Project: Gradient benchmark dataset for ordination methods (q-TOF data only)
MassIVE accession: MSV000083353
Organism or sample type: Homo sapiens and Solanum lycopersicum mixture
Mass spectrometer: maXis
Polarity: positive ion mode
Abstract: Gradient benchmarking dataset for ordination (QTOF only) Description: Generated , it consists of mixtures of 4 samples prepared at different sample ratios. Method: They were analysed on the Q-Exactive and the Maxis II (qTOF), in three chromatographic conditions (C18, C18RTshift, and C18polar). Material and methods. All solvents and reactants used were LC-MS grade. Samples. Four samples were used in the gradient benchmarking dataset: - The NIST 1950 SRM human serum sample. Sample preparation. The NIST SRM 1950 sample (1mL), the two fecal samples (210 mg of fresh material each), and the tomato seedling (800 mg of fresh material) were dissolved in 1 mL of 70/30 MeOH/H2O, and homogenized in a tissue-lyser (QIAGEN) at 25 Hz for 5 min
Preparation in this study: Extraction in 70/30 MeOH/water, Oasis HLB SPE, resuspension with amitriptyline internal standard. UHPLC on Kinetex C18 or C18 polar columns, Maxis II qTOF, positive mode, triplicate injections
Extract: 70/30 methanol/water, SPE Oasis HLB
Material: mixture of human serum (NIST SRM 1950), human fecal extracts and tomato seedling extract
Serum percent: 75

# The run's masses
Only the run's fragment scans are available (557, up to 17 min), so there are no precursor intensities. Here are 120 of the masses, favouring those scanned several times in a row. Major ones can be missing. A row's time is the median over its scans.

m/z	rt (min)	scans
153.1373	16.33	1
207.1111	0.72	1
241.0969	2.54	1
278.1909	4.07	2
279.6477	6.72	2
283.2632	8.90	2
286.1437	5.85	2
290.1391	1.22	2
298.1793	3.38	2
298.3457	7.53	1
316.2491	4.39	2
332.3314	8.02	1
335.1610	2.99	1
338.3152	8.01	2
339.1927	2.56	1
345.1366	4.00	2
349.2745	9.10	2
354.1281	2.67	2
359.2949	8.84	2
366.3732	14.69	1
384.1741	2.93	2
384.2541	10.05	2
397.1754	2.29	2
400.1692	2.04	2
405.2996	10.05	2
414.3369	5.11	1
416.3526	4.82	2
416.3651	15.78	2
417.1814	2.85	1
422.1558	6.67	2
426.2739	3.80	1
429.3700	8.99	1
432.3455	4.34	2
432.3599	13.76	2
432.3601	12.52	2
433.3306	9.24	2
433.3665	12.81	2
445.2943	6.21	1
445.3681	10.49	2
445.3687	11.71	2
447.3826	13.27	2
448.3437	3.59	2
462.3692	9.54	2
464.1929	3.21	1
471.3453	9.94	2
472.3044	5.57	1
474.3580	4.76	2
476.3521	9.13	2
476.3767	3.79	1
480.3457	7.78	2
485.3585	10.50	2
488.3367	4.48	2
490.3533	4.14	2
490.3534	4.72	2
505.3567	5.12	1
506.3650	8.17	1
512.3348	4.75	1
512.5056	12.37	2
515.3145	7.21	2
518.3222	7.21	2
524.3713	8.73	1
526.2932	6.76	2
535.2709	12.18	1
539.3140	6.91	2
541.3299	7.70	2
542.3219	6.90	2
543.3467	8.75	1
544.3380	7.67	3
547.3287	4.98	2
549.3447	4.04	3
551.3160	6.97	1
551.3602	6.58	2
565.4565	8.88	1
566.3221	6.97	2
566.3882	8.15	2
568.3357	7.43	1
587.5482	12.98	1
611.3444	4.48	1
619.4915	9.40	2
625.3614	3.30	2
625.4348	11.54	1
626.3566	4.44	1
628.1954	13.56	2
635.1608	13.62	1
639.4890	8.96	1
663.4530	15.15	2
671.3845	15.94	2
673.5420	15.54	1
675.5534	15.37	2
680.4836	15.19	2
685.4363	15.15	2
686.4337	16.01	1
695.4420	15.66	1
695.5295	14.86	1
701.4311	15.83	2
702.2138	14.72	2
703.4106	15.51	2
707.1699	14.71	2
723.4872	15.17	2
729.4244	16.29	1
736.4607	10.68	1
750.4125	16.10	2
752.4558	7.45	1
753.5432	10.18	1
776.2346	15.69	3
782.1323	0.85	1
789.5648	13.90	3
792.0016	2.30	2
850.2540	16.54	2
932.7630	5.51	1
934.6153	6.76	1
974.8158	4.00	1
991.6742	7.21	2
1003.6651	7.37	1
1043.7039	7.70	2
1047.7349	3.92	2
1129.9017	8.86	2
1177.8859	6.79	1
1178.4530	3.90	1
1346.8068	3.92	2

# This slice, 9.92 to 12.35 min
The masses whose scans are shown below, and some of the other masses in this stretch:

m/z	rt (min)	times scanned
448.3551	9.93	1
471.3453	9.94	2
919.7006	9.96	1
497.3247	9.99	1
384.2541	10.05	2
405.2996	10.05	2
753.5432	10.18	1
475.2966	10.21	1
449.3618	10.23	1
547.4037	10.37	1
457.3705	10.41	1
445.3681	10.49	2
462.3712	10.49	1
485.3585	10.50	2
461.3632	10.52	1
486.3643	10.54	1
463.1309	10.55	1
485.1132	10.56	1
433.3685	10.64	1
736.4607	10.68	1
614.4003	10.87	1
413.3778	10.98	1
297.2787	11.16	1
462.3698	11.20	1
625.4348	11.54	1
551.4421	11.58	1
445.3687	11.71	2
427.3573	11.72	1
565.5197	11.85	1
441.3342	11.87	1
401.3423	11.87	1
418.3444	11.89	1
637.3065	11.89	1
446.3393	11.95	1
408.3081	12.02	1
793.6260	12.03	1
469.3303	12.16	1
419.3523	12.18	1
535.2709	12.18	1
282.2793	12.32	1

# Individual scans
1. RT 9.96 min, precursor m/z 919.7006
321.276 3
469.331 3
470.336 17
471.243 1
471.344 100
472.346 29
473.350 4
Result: Ion formula probably C56H96NaO8+. Confidence 0.79.

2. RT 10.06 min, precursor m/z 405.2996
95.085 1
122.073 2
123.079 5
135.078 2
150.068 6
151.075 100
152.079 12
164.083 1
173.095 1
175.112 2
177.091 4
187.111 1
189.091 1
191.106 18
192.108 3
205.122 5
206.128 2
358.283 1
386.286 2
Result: Fragments: 205.122 C13H17O2+, 191.106 C12H15O2+, 177.091 C11H13O2+, 151.075 C9H11O2+. Tentatively 11'-Carboxy-gamma-chromanol, Cc1c(O)cc2c(c1C)OC(C)(CCCC(C)CCCC(C)CCC(=O)O)CC2 or a related isomer (C25H40O4, [M+H]+). Confidence 0.52. Class: Prenol lipids.
Possible structures for C25H40O4 [M+H]+ (probability):
11'-Carboxy-gamma-chromanol, Cc1c(O)cc2c(c1C)OC(C)(CCCC(C)CCCC(C)CCC(=O)O)CC2 46%
not listed 54%

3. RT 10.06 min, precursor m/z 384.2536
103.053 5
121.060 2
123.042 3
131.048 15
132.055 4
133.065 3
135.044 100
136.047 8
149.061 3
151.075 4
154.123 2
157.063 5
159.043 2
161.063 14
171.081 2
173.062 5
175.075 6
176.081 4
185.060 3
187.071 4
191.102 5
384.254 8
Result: Ion formula C24H34NO3+; adduct and structure open. Confidence 0.98. Class: Benzodioxoles. This scan alone may not settle the call.

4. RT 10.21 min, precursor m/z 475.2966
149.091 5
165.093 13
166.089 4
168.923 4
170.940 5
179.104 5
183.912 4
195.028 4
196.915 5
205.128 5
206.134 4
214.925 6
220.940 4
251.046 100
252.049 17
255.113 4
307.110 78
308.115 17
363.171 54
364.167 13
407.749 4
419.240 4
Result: Likely formula C28H43O4P ([M+H]+, ion C28H44O4P+). Confidence 0.88. Class: Organic phosphoric acids and derivatives.

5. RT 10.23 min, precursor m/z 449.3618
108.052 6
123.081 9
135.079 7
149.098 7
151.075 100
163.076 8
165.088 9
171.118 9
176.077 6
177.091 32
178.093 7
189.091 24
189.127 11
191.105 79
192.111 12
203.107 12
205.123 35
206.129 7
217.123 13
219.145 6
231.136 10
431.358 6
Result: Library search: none. Formula: undetermined. Low-mass fragments fit 151.075 C9H11O2+, 123.081 C8H11O+.

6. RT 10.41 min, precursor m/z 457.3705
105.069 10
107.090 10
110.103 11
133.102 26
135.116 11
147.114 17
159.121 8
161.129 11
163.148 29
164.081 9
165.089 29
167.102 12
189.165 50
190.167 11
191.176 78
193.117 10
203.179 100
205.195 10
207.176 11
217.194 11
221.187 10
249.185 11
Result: Ion formula probably C30H49O3+. Another ion of the same compound would help confirm this.

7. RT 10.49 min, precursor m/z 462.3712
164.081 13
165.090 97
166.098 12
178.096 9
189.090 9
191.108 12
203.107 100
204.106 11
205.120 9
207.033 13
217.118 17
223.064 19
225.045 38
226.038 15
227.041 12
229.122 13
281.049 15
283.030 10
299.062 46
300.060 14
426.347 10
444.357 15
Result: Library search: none. Formula: undetermined. Neutral losses: 2 H2O to 426.347.

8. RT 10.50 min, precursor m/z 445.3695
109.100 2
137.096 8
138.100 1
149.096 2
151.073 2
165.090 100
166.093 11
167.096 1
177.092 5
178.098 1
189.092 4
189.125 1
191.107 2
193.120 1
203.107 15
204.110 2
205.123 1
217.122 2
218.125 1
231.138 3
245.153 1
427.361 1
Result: Likely formula C29H48O3 ([M+H]+, ion C29H49O3+). Confidence 0.89. Class: Prenol lipids.
Possible structures for C29H48O3 [M+H]+ (probability):
Cc1c(C)c2c(c(C)c1O)CCC(C)(CCCC(C)CCCC(C)CCCC(C)C=O)O2 (in silico) 9%
Cc1c(C)c2c(c(C)c1O)CCC(C)(CCCC(C)CCCC(C)CCCC1(C)CO1)O2 (in silico) 4%
Cc1c(C)c2c(c(C)c1O)CC(=O)C(C)(CCCC(C)CCCC(C)CCCC(C)C)O2 3%
not listed 84%

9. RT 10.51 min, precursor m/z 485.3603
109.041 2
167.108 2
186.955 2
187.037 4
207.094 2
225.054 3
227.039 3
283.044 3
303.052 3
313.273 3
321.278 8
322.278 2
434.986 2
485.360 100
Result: Ion formula probably C29H50NaO4+. Another ion of the same compound would help confirm this.

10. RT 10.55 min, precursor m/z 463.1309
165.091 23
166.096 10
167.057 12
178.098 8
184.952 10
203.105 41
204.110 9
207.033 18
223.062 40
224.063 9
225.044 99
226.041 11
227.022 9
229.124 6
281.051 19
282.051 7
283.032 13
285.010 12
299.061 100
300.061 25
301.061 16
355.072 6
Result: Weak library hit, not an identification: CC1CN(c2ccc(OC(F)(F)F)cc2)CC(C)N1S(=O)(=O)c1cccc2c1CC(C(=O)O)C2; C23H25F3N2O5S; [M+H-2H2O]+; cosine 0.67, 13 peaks. Formula: undetermined.

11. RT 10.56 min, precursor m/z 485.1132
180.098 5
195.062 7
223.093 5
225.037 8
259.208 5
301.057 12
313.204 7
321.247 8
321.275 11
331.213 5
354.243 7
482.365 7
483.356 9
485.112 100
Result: Ion formula C23H21F3N2NaO3S+; adduct and structure open. Another ion of the same compound would help confirm this.

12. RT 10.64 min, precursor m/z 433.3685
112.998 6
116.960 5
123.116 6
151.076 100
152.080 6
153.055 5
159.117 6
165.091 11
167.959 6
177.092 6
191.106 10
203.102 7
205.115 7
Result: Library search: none. Formula: undetermined. Low-mass fragments fit 159.117 C12H15+, 153.055 C8H9O3+, 123.116 C9H15+.

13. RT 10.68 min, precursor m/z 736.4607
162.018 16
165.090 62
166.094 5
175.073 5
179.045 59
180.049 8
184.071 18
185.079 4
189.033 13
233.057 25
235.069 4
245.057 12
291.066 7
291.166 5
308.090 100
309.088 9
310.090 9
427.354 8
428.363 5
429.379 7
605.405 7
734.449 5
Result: Likely formula C39H65N3O8S ([M+H]+, ion C39H66N3O8S+). Confidence 0.88.

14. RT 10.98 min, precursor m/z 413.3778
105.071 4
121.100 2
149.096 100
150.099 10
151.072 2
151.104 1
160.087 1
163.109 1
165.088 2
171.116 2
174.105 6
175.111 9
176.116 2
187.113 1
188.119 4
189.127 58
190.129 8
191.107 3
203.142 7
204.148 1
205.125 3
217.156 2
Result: Tentatively alpha-Tocopherol, Cc1c(C)c2c(c(C)c1O)CCC(C)(CCCC(C)CCCC(C)CCCC(C)C)O2 or a related isomer (C29H50O2, [M+H-H2O]+). Confidence 0.51. Class: Prenol lipids.

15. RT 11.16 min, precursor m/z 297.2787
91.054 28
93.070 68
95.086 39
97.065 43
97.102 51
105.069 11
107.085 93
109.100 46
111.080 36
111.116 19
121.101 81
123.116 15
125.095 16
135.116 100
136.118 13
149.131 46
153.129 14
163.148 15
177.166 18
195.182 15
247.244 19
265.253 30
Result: Likely formula C19H36O2 ([M+H]+, ion C19H37O2+). Confidence 0.81. Class: Fatty Acyls.

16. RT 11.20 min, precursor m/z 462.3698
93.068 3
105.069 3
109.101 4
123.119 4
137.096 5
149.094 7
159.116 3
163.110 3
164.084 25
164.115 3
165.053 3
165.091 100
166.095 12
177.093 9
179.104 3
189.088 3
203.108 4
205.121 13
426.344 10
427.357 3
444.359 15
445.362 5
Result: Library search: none. Ranked ion formulas (unconfirmed): C27H48N3O3+, score 0.90. The first would be C27H47N3O3 as [M+H]+.

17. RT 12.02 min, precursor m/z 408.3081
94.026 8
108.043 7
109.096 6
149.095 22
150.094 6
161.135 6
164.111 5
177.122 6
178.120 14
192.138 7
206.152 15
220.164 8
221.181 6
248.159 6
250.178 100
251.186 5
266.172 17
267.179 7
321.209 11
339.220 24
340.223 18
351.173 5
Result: Ion formula probably C22H43NNaO4+. Confidence 0.52.

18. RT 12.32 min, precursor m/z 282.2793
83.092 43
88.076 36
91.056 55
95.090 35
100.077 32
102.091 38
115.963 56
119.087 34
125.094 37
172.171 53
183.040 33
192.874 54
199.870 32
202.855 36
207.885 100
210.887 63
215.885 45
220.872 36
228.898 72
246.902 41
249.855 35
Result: Assigned ions: 102.091 C5H12NO+, 88.076 C4H10NO+. Ion formula probably C18H36NO+. Much of the strong signal is not assigned to this ion.

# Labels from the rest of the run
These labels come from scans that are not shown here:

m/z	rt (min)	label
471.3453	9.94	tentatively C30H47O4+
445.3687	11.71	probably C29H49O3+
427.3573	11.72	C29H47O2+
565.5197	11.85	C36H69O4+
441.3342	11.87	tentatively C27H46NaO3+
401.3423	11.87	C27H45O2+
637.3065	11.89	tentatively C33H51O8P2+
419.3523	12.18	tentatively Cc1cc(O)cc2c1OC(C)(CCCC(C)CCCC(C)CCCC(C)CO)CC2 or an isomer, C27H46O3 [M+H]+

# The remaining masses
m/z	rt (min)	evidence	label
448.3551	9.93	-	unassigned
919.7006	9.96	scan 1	tentatively C56H96NaO8+
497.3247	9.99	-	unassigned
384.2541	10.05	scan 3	probably C24H34NO3+
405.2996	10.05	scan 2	tentatively 11'-Carboxy-gamma-chromanol or an isomer, C25H40O4 [M+H]+
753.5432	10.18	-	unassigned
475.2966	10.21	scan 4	probably C28H43O4P [M+H]+
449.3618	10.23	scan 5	unassigned
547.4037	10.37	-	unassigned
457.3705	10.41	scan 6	tentatively C30H49O3+
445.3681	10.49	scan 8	probably C29H48O3 [M+H]+
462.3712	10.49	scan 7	unassigned
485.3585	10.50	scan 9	tentatively C29H50NaO4+
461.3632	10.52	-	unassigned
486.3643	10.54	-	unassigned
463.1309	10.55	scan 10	unassigned
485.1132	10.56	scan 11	probably C23H21F3N2NaO3S+
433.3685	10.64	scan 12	unassigned
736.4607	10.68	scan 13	probably C39H65N3O8S [M+H]+
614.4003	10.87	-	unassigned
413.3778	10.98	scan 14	tentatively alpha-Tocopherol or an isomer, C29H50O2 [M+H-H2O]+
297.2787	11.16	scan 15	probably C19H36O2 [M+H]+
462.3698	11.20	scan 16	unassigned
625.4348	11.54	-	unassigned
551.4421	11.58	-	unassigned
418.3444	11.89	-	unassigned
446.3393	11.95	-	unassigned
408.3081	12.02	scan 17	tentatively C22H43NNaO4+
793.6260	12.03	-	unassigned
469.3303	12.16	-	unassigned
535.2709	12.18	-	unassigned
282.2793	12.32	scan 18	tentatively C18H36NO+ (the spectrum may be mixed)